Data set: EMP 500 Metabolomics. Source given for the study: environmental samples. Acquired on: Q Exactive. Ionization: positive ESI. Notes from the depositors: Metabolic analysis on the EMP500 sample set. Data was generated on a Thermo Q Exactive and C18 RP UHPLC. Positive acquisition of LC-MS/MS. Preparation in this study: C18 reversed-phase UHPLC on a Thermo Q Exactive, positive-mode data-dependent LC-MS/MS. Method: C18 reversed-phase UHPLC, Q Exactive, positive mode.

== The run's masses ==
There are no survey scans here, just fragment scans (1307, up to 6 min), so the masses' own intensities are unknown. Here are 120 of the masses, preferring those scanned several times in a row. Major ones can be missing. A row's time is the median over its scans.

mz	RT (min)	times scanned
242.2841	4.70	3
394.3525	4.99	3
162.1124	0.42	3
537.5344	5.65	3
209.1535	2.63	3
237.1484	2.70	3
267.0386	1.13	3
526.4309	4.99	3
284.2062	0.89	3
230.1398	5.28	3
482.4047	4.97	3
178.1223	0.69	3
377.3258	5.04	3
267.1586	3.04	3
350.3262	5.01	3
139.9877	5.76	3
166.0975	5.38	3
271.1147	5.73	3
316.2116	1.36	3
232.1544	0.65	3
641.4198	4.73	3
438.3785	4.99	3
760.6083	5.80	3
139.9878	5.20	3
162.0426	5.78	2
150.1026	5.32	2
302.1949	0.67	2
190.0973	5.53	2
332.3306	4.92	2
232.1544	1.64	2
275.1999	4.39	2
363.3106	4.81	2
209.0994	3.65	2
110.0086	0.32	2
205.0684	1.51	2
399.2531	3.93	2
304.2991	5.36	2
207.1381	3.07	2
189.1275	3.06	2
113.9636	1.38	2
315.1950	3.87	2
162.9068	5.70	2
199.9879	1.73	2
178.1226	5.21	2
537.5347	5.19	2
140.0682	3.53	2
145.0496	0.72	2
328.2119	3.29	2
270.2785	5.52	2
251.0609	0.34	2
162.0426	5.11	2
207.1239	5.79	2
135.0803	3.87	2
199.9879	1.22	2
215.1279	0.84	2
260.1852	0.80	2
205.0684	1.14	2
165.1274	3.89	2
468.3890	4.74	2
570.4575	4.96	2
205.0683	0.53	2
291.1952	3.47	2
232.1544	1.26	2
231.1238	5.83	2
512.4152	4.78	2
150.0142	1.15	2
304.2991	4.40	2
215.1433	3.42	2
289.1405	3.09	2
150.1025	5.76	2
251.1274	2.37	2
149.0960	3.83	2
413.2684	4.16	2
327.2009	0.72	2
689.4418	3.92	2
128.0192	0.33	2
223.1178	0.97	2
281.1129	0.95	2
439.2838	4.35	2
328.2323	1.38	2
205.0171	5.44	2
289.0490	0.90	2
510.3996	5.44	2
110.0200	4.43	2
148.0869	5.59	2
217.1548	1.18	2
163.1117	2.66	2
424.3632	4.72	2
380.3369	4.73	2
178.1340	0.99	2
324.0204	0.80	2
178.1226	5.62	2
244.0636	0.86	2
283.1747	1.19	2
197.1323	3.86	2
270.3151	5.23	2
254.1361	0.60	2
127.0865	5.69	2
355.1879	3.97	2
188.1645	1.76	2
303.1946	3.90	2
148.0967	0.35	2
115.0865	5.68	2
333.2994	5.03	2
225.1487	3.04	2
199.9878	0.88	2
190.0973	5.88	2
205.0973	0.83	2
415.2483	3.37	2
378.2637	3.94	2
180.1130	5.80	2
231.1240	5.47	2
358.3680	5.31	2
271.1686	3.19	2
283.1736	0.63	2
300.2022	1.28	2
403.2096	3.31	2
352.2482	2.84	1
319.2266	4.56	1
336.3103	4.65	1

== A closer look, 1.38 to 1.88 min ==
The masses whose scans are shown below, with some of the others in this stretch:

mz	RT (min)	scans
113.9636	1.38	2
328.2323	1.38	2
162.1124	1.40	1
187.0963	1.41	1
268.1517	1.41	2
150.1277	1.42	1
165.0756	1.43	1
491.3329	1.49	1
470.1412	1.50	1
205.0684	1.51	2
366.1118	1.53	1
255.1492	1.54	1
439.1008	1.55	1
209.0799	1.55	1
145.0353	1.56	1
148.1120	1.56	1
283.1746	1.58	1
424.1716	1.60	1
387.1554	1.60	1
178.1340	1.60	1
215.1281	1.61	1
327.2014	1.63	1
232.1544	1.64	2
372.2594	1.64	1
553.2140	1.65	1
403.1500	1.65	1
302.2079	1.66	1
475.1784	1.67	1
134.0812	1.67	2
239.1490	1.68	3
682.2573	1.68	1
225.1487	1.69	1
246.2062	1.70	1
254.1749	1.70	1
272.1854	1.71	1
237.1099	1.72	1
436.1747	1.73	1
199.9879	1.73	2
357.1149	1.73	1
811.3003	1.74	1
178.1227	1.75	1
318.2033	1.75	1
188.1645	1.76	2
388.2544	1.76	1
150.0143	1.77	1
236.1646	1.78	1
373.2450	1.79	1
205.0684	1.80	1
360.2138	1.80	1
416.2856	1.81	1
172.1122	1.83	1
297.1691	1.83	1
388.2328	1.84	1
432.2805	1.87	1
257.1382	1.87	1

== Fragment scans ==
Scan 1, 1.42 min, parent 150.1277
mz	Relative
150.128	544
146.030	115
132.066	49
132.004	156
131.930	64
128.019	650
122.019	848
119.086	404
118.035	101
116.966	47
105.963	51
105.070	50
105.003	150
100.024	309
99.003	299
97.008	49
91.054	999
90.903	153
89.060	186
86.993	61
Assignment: Precursor loses CH5N to 119.086, C3H9N to 91.054. Assigned product ions: 119.086 C9H11+, 105.070 C8H9+, 91.054 C7H7+. Composition C10H16N+; not identified further. Much of the strong signal is not assigned to this ion.

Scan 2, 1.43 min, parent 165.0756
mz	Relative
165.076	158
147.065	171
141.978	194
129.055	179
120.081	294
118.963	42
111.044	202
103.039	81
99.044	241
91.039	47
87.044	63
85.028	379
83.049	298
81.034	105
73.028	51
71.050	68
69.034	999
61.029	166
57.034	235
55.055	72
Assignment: C6H14O6, [M+H-H2O]+: Mannitol or an isomer (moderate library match). OCC(O)C(O)C(O)C(O)CO

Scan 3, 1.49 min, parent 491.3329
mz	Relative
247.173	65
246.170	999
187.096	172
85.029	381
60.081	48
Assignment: C24H47N2O8+; most likely C12H23NO4 as [2M+H]+. No structure assigned. This ion alone may not settle the call. Confidence 0.83.

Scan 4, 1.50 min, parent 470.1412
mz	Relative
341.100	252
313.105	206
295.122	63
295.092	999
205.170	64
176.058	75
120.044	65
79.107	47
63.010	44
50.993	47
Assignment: C20H20N7O7+; most likely C20H19N7O7 as [M+H]+. No structure assigned. Confidence 0.95.
Ranked candidates for C20H19N7O7 [M+H]+:
  45% N=c1nc(O)c2nc(CN(C=O)c3ccc(C(=O)NC(CCC(=O)O)C(=O)O)cc3)cnc2[nH]1
  55% none of these

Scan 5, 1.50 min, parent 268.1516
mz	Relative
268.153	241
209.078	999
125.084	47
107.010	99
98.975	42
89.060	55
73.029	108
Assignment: Elutes with scan 3, and together they fit one molecule, C12H23NO4, as [2M+H]+ there and [M+Na]+ here. Precursor loses C3H9N to 209.078. Assigned product ions: 209.078 C9H14NaO4+, 73.029 C3H5O2+. Tentatively the lipid CAR 5:0 (C12H23NO4, [M+Na]+). Confidence 0.50.

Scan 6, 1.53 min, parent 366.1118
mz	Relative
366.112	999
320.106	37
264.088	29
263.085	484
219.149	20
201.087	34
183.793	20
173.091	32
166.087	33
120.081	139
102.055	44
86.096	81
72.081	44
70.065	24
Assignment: C16H20N3O5S+; most likely C16H19N3O5S as [M+H]+. No structure assigned. Confidence 0.81. Likely class: Carboxylic acids and derivatives.

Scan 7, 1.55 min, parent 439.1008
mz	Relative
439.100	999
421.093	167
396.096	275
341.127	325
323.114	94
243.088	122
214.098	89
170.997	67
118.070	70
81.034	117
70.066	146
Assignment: Precursor loses HNCO to 396.096. C17H20N4O8P+; most likely C17H19N4O8P as [M+H]+. No structure assigned. Confidence 0.85.
Ranked candidates:
  16% Cc1cc2nc3c(O)nc(=O)nc-3n(CC(O)C(O)C3COP(=O)(O)O3)c2cc1C as [M+H]+
  4% flavin mononucleotide, Cc1cc2nc3c(O)nc(=O)nc-3n(CC(O)C(O)C(O)COP(=O)(O)O)c2cc1C as [M+H-H2O]+
  80% none of these

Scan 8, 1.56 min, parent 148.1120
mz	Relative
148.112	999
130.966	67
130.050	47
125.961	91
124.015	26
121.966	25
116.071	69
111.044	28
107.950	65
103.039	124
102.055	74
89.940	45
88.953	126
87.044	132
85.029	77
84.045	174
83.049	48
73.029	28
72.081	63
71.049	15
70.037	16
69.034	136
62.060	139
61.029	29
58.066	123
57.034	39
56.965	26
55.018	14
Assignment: Ion formula probably C10H14N+. The call may need more than this one scan.

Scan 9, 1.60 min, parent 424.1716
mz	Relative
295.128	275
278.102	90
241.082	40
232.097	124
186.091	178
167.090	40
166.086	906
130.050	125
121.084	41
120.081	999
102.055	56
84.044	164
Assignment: C19H26N3O8+; most likely C19H25N3O8 as [M+H]+. No structure assigned. Confidence 1.00. Likely class: Carboxylic acids and derivatives.
Ranked candidates for C19H25N3O8 [M+H]+:
  17% NC(CCC(=O)NC(CCC(=O)NC(Cc1ccccc1)C(=O)O)C(=O)O)C(=O)O (in silico)
  3% NC(CCC(=O)NC(CCC(=O)O)C(=O)NC(Cc1ccccc1)C(=O)O)C(=O)O (in silico)
  80% none of these

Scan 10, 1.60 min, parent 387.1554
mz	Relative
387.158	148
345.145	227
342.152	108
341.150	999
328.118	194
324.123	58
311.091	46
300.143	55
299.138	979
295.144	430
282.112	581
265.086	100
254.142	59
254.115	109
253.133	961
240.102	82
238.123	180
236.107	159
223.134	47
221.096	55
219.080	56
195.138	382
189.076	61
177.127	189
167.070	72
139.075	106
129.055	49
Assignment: C20H23N2O6+; most likely C20H22N2O6 as [M+H]+. No structure assigned. Confidence 0.89.

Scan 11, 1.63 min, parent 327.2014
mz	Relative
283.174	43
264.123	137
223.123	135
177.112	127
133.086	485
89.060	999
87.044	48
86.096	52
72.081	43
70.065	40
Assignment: [M+H]+ of C14H30O8: heptaethylene glycol, OCCOCCOCCOCCOCCOCCOCCO. Confidence 0.96. Likely class: Organooxygen compounds.
Ranked candidates for C14H30O8 [M+H]+:
  96% heptaethylene glycol, OCCOCCOCCOCCOCCOCCOCCO
  4% none of these

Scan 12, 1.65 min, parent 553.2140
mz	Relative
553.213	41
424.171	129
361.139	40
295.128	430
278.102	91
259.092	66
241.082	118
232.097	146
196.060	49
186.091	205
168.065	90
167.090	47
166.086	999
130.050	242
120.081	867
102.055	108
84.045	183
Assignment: C24H33N4O11+; most likely C24H32N4O11 as [M+H]+. No structure assigned. Confidence 1.00. Likely class: Carboxylic acids and derivatives.
Ranked candidates for C24H32N4O11 [M+H]+:
  16% NC(CCC(=O)NC(CCC(=O)NC(CCC(=O)NC(Cc1ccccc1)C(=O)O)C(=O)O)C(=O)O)C(=O)O (in silico)
  84% none of these

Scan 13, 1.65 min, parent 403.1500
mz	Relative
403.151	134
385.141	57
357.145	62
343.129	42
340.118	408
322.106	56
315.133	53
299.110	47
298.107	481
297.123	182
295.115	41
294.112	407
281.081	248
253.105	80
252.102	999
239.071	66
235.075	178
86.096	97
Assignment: Ion formula probably C20H23N2O7+. Confidence 0.69.
Ranked candidates for C20H22N2O7 [M+H]+:
  12% CC(=O)NC(Cc1ccc(O)c(-c2cc(CC(N)C(=O)O)ccc2O)c1)C(=O)O (in silico)
  88% none of these

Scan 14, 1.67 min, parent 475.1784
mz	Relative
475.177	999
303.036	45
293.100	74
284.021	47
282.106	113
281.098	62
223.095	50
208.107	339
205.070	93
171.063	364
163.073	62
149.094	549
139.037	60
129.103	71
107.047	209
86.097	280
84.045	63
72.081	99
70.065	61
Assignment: Low-mass fragments fit 129.103 C6H13N2O+, 86.097 C5H12N+, 84.045 C4H6NO+, 72.081 C4H10N+, 70.065 C4H8N+. Commonly read as 86.097 (leucine or isoleucine immonium), though other structures fit.

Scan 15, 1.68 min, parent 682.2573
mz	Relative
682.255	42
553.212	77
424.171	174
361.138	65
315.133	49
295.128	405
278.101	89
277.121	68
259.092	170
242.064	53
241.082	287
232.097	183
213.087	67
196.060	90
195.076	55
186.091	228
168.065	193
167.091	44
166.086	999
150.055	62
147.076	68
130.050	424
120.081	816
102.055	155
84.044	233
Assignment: [M+H]+ of C29H39N5O14; best candidate, uncertain: NC(CCC(=O)NC(CCC(=O)NC(CCC(=O)NC(CCC(=O)NC(Cc1ccccc1)C(=O)O)C(=O)O)C(=O)O)C(=O)O)C(=O)O. Confidence 0.60. Likely class: Carboxylic acids and derivatives.
Ranked candidates for C29H39N5O14 [M+H]+:
  60% NC(CCC(=O)NC(CCC(=O)NC(CCC(=O)NC(CCC(=O)NC(Cc1ccccc1)C(=O)O)C(=O)O)C(=O)O)C(=O)O)C(=O)O
  40% none of these

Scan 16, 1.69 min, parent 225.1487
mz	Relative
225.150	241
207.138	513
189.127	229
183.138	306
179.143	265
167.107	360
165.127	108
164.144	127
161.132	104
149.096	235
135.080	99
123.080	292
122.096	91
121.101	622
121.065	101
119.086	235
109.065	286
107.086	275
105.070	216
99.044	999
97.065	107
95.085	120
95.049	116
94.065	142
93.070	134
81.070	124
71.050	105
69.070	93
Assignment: Composition C13H21O3+; not identified further. Confidence 1.00.

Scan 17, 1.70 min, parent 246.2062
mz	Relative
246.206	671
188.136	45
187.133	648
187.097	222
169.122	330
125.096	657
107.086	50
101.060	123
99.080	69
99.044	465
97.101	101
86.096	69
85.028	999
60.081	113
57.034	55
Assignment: Precursor loses C3H9N to 187.133. Ion formula probably C13H28NO3+. This ion alone may not settle the call. Confidence 0.52.

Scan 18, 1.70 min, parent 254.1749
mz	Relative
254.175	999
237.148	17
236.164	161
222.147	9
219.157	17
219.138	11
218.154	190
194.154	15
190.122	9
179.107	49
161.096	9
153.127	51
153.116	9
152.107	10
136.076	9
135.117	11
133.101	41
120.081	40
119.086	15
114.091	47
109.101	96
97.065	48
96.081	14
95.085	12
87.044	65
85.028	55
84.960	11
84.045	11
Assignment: C14H24NO3+; most likely C14H23NO3 as [M+H]+. No structure assigned. Confidence 0.84.

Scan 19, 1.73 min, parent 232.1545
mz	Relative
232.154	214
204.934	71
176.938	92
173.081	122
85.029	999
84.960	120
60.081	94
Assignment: Lipid: CAR 4:0 (C11H21NO4, [M+H]+).

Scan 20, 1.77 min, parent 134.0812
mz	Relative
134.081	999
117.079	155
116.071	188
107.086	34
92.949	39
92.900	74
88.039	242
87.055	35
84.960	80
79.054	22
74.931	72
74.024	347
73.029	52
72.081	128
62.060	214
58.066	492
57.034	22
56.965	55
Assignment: Composition C5H12NO3+; not identified further. Confidence 1.00.

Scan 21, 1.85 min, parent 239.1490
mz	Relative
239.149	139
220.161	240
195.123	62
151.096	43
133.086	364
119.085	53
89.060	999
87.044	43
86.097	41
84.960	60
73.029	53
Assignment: Peaks explained: 133.086 C6H13O3+, 89.060 C4H9O2+. Likely pentaethylene glycol, OCCOCCOCCOCCOCCO (C10H22O6, [M+H]+). Confidence 0.77.
Ranked candidates for C10H22O6 [M+H]+:
  77% pentaethylene glycol, OCCOCCOCCOCCOCCO
  23% none of these

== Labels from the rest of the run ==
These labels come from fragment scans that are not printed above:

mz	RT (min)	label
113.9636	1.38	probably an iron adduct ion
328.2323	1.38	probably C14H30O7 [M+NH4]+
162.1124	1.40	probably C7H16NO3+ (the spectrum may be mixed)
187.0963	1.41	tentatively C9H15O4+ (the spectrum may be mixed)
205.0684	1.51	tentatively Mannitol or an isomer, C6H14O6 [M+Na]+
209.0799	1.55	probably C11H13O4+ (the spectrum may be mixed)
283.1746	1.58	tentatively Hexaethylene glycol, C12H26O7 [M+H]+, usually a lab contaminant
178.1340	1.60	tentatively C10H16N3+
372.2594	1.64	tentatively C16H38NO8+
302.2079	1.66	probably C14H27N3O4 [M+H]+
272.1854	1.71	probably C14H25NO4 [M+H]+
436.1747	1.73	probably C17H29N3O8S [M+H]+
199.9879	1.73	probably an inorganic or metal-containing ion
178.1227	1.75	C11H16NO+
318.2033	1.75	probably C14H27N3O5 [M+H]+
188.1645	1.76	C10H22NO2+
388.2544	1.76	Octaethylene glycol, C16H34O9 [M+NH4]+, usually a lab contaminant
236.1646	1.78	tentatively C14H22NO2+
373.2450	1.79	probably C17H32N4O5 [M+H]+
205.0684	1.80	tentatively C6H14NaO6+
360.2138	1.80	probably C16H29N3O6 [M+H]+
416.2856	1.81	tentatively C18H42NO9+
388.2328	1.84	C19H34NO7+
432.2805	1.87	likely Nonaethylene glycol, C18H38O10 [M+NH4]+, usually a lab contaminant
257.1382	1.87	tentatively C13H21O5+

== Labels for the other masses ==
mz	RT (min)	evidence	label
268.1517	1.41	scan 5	tentatively CAR 5:0, C12H23NO4 [M+Na]+
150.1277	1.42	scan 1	probably C10H16N+ (the spectrum may be mixed)
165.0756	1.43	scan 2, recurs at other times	tentatively Mannitol or an isomer, C6H14O6 [M+H-H2O]+ (perhaps background, or a peak's tail)
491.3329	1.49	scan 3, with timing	probably [2M+H]+ of the molecule that gives 268.1517 (tentatively CAR 5:0)
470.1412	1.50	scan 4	probably C20H19N7O7 [M+H]+
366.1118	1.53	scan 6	probably C16H19N3O5S [M+H]+
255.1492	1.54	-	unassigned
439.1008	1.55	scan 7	probably C17H19N4O8P [M+H]+
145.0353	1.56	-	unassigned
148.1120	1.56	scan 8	tentatively C10H14N+
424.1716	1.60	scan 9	probably C19H25N3O8 [M+H]+
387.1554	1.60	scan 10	probably C20H22N2O6 [M+H]+
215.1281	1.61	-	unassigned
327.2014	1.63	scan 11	heptaethylene glycol, C14H30O8 [M+H]+, usually a lab contaminant
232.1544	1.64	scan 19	CAR 4:0, C11H21NO4 [M+H]+
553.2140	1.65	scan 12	probably C24H32N4O11 [M+H]+
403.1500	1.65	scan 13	tentatively C20H23N2O7+
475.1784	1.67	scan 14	unassigned
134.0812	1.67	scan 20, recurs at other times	C5H12NO3+ (perhaps background, or a peak's tail)
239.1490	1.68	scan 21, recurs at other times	likely pentaethylene glycol, C10H22O6 [M+H]+, usually a lab contaminant (perhaps background, or a peak's tail)
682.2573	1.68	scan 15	tentatively NC(CCC(=O)NC(CCC(=O)NC(CCC(=O)NC(CCC(=O)NC(Cc1ccccc1)C(=O)O)C(=O)O)C(=O)O)C(=O)O)C(=O)O, C29H39N5O14 [M+H]+
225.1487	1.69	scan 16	C13H21O3+
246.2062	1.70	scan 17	tentatively C13H28NO3+
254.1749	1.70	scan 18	probably C14H23NO3 [M+H]+
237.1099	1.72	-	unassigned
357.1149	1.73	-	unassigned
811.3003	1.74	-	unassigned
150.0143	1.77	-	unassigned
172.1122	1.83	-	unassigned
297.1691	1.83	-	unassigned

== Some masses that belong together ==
- At 1.41 min, 2 masses probably come from one molecule, tentatively CAR 5:0 (C12H23NO4): 268.1517 [M+Na]+ and 491.3329 [2M+H]+.